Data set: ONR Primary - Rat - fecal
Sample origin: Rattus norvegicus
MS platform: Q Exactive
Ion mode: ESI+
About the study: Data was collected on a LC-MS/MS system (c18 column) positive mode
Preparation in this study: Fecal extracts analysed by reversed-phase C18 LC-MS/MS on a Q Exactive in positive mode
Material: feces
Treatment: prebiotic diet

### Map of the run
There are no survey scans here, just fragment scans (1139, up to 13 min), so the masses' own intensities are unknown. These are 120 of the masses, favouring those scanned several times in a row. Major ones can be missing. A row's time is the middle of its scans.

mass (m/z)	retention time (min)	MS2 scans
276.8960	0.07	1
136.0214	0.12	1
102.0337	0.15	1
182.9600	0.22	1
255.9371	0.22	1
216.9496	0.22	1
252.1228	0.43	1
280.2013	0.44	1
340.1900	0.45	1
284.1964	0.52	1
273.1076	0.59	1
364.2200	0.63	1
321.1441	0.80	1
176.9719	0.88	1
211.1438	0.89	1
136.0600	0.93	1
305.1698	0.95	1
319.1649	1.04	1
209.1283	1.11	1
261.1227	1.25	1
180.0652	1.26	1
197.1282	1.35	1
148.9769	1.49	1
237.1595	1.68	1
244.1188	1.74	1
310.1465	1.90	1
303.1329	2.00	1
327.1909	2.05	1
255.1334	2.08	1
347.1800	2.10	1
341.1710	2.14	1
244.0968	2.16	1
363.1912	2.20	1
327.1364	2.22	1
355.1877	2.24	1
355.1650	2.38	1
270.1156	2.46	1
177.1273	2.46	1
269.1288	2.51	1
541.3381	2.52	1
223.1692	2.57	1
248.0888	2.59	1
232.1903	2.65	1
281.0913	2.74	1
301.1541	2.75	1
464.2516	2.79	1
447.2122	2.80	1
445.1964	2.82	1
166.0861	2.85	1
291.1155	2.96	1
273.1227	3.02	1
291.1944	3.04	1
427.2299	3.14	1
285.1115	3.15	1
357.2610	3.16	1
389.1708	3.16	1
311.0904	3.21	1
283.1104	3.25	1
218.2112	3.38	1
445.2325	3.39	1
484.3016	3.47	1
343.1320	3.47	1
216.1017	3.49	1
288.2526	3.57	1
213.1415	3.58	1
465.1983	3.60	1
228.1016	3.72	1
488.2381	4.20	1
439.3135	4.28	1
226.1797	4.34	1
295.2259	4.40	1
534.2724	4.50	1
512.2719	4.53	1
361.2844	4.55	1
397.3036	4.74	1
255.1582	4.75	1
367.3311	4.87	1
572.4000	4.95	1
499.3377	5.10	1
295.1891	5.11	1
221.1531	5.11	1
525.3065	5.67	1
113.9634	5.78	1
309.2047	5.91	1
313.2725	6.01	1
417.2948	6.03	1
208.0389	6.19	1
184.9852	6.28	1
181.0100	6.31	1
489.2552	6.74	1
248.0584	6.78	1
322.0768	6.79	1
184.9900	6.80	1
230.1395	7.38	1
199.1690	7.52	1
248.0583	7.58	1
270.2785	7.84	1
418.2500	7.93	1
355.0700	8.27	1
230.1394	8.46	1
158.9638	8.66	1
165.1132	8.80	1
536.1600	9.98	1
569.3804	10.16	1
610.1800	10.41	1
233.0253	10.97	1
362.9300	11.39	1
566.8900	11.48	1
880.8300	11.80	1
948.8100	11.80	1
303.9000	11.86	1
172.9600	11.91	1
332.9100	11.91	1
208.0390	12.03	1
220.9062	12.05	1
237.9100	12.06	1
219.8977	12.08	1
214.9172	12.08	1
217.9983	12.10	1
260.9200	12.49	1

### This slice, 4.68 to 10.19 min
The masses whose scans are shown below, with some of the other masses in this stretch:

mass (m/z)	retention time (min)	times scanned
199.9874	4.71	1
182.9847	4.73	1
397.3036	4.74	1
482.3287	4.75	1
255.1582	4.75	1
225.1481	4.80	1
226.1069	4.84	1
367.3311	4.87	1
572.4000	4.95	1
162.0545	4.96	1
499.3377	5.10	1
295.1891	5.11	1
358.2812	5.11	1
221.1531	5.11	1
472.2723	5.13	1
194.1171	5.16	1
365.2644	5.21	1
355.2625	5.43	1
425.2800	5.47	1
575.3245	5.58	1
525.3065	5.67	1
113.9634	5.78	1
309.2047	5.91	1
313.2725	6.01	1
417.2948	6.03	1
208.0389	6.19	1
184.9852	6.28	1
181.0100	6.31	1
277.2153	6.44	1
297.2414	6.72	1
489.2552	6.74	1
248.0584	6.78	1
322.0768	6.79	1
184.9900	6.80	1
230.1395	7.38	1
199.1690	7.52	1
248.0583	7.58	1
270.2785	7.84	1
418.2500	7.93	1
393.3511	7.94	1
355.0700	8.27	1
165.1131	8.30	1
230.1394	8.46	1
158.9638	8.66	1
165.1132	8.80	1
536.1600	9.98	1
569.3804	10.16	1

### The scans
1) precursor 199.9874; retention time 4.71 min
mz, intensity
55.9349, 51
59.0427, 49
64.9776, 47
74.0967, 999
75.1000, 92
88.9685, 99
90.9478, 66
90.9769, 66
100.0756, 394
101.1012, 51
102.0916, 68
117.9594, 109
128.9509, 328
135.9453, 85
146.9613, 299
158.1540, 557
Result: Reads as inorganic or metal-containing ion.

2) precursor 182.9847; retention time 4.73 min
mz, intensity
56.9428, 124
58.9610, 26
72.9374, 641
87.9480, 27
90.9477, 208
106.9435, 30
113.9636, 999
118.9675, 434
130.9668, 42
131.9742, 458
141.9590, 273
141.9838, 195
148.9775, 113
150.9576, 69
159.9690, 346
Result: Reads as inorganic or metal-containing ion.

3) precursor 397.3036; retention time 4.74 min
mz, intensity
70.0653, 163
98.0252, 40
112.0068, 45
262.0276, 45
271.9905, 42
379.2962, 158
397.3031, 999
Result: Candidate ion formulas, none certain: C22H41N2O4+, score 0.68. Top candidate: [M+H]+ of C22H40N2O4. Under C22H41N2O4+: fragments: 379.2962 C22H39N2O3+, 70.0653 C4H8N+. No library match.

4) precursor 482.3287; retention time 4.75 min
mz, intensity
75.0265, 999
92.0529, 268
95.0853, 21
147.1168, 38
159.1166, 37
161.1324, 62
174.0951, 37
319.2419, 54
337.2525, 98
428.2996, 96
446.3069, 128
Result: Tentatively CSCCNC(=O)CCC(C)C1CCC2C3C(O)C(O)C4CC(O)CCC4(C)C3CCC12C (C27H47NO4S, [M+H]+). Class: Steroids and steroid derivatives.
Assigned peaks: m/z 75.0265 C3H7S+ | m/z 92.0529 C3H10NS+ | m/z 161.1324 C12H17+ | m/z 319.2419 C24H31+ | m/z 337.2525 C24H33O+ | m/z 428.2996 C27H42NOS+ (3 H2O lost) | m/z 446.3069 C27H44NO2S+ (2 H2O lost)
Ranked candidates for C27H47NO4S [M+H]+: 0.58 CSCCNC(=O)CCC(C)C1CCC2C3C(O)C(O)C4CC(O)CCC4(C)C3CCC12C | 0.17 CSCCNC(=O)CCC(C)C1CCC2C3C(O)CC4CC(O)CCC4(C)C3CC(O)C12C | 0.25 something else

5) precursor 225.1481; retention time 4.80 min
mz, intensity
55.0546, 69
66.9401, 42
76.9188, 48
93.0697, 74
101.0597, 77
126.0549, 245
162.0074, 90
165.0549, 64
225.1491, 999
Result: By mass alone: 101.0597 C5H9O2+, 93.0697 C7H9+, 55.0546 C4H7+. No formula scored well. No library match.

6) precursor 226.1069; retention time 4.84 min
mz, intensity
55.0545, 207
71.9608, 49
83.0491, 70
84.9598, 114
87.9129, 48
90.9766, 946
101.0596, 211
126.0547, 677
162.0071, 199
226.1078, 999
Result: Ion formula probably C11H16NO4+. This scan alone may not settle the call.

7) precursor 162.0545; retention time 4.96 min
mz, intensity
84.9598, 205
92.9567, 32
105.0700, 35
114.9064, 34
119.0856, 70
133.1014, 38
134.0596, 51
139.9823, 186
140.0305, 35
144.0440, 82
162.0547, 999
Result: Ion formula probably C9H8NO2+. Another ion of the same compound would help confirm this.

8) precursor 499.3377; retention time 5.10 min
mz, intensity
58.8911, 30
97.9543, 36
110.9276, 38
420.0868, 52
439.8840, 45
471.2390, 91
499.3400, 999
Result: Ion formula probably C29H48NaO5+. Another ion of the same compound would help confirm this.

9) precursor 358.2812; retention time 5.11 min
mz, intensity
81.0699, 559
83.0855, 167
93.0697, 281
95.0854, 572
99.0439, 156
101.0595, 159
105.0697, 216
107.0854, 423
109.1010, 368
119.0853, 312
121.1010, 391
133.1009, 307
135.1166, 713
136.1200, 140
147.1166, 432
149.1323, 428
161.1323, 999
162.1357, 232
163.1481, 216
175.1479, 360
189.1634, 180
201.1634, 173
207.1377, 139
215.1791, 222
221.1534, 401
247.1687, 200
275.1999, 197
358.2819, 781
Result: By mass alone: 163.1481 C12H19+, 161.1323 C12H17+, 149.1323 C11H17+, 147.1166 C11H15+, 135.1166 C10H15+, 133.1009 C10H13+, 121.1010 C9H13+, 119.0853 C9H11+, 109.1010 C8H13+, 107.0854 C8H11+, 105.0697 C8H9+, 95.0854 C7H11+, 93.0697 C7H9+, 83.0855 C6H11+, 81.0699 C6H9+. No formula scored well. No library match.

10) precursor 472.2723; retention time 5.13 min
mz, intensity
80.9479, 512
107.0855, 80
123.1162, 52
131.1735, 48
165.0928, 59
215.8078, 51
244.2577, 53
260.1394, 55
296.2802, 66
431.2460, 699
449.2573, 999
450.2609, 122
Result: By mass alone: 123.1162 C9H15+, 107.0855 C8H11+. No formula scored well. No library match.

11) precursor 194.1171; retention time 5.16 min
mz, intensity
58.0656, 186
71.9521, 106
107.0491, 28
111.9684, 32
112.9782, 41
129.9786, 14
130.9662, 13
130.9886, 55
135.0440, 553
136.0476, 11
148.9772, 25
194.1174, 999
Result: Likely formula C11H16NO2 ([M]+, ion C11H16NO2+).
Assigned peaks: m/z 58.0656 C3H8N+ (C8H8O2 lost) | m/z 107.0491 C7H7O+ (C4H9NO lost) | m/z 135.0440 C8H7O2+ (C3H9N lost) | m/z 194.1174 C11H16NO2+ (precursor)
Ranked candidates for C11H16NO2 [M]+: 0.48 (4-carboxyphenyl)methyl-trimethylazanium, C[N+](C)(C)Cc1ccc(C(=O)O)cc1 | 0.03 (3-carboxyphenyl)methyl-trimethylazanium, C[N+](C)(C)Cc1cccc(C(=O)O)c1 | 0.49 something else

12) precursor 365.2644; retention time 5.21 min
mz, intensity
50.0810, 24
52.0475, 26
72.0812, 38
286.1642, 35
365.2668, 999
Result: Ion formula probably C20H38NaO4+. Another ion of the same compound would help confirm this.

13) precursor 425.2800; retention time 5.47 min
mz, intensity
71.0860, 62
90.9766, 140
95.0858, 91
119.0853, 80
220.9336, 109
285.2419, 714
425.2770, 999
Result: By mass alone: 119.0853 C9H11+, 95.0858 C7H11+, 71.0860 C5H11+. Candidate ion formulas, none certain: C26H37N2O3+, score 0.21; C24H42O4P+, score 0.15. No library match.

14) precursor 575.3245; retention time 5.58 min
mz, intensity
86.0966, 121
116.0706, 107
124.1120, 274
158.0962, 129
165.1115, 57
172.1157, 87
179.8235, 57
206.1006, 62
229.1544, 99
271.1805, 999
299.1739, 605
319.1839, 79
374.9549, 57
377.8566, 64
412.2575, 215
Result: By mass alone: 158.0962 C11H12N+, 124.1120 C8H14N+, 116.0706 C5H10NO2+, 86.0966 C5H12N+. No formula scored well. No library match.

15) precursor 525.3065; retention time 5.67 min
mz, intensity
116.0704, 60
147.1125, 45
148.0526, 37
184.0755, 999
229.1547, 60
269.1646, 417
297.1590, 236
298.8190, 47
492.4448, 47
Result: By mass alone: 116.0704 C5H10NO2+. Candidate ion formulas, none certain: C29H41N4O5+, score 0.10. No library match.

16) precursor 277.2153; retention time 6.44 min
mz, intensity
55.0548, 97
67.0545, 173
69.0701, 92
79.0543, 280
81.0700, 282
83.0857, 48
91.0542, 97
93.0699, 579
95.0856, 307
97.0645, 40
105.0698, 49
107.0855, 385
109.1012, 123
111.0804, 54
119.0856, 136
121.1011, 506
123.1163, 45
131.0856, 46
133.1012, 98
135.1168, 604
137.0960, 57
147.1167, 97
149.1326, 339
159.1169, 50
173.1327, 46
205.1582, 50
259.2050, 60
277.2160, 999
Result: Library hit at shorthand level: FA 18:3;O | C18H30O3 | [M+H-H2O]+. (fatty acid).
Assigned peaks: m/z 55.0548 C4H7+ | m/z 67.0545 C5H7+ | m/z 69.0701 C5H9+ | m/z 79.0543 C6H7+ (C12H22O2 lost) | m/z 81.0700 C6H9+ (C12H20O2 lost) | m/z 83.0857 C6H11+ (C12H18O2 lost) | m/z 91.0542 C7H7+ (C11H22O2 lost) | m/z 93.0699 C7H9+ (C11H20O2 lost) | m/z 95.0856 C7H11+ (C11H18O2 lost) | m/z 97.0645 C6H9O+ (C12H20O lost) | m/z 105.0698 C8H9+ (C10H20O2 lost) | m/z 107.0855 C8H11+ (C10H18O2 lost) | m/z 109.1012 C8H13+ (C10H16O2 lost) | m/z 111.0804 C7H11O+ (C11H18O lost) | m/z 119.0856 C9H11+ (C9H18O2 lost) | m/z 121.1011 C9H13+ (C9H16O2 lost) | m/z 123.1163 C9H15+ (C9H14O2 lost) | m/z 131.0856 C10H11+ (C8H18O2 lost) | m/z 133.1012 C10H13+ (C8H16O2 lost) | m/z 135.1168 C10H15+ (C8H14O2 lost) | m/z 137.0960 C9H13O+ (C9H16O lost) | m/z 147.1167 C11H15+ (C7H14O2 lost) | m/z 149.1326 C11H17+ (C7H12O2 lost) | m/z 159.1169 C12H15+ (C6H14O2 lost) | m/z 259.2050 C18H27O+ (H2O lost) | m/z 277.2160 C18H29O2+ (precursor)

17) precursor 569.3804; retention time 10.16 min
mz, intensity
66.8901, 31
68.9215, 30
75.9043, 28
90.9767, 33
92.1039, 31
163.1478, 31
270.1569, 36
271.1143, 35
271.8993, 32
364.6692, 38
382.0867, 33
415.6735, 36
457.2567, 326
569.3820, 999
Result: Ion formula probably C33H54NaO6+.
Assigned peaks: m/z 163.1478 C12H19+ | m/z 271.1143 C11H20NaO6+ | m/z 457.2567 C25H38NaO6+ (C8H16 lost) | m/z 569.3820 C33H54NaO6+ (precursor)
Ranked candidates for C33H54O6 [M+Na]+: 0.30 Tris(2-ethylhexyl)trimellitate, CCCCC(CC)COC(=O)c1ccc(C(=O)OCC(CC)CCCC)c(C(=O)OCC(CC)CCCC)c1 | 0.05 trioctyl benzene-1,2,4-tricarboxylate, CCCCCCCCOC(=O)c1ccc(C(=O)OCCCCCCCC)c(C(=O)OCCCCCCCC)c1 | 0.05 trioctan-2-yl benzene-1,2,4-tricarboxylate, CCCCCCC(C)OC(=O)c1ccc(C(=O)OC(C)CCCCCC)c(C(=O)OC(C)CCCCCC)c1 | 0.60 something else

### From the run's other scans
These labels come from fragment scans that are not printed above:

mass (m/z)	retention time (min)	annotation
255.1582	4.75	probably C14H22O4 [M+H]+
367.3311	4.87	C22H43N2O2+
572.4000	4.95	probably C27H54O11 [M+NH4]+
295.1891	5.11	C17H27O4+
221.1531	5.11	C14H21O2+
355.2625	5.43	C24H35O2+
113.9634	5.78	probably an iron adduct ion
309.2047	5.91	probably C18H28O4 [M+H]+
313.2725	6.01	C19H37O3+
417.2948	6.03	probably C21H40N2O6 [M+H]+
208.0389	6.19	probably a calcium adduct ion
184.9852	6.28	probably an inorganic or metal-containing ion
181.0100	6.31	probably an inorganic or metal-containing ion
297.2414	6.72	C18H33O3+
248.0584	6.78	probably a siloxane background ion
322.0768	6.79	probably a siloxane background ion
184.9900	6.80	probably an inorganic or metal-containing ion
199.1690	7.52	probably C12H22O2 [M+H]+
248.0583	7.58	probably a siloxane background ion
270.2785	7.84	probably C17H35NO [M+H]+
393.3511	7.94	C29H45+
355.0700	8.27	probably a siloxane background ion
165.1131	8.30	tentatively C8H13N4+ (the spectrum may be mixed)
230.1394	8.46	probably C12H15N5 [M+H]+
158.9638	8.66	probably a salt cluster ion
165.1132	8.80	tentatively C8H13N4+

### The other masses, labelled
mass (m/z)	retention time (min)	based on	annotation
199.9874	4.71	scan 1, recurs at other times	probably an inorganic or metal-containing ion (perhaps background, or a peak's tail)
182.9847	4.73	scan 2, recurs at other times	probably an inorganic or metal-containing ion (perhaps background, or a peak's tail)
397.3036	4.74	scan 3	not assigned
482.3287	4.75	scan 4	tentatively CSCCNC(=O)CCC(C)C1CCC2C3C(O)C(O)C4CC(O)CCC4(C)C3CCC12C, C27H47NO4S [M+H]+
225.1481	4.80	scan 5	not assigned
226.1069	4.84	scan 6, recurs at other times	tentatively C11H16NO4+ (perhaps background, or a peak's tail)
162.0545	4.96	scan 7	tentatively C9H8NO2+
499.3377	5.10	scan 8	tentatively C29H48NaO5+
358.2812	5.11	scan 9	not assigned
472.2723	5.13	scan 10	not assigned
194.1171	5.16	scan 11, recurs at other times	probably C11H16NO2 [M]+ (perhaps background, or a peak's tail)
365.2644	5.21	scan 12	tentatively C20H38NaO4+
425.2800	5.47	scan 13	not assigned
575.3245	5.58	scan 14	not assigned
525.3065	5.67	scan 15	not assigned
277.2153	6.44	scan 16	putatively FA 18:3;O, C18H30O3 [M+H-H2O]+
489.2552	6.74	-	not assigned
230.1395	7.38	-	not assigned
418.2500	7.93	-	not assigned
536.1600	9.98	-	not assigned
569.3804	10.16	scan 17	tentatively C33H54NaO6+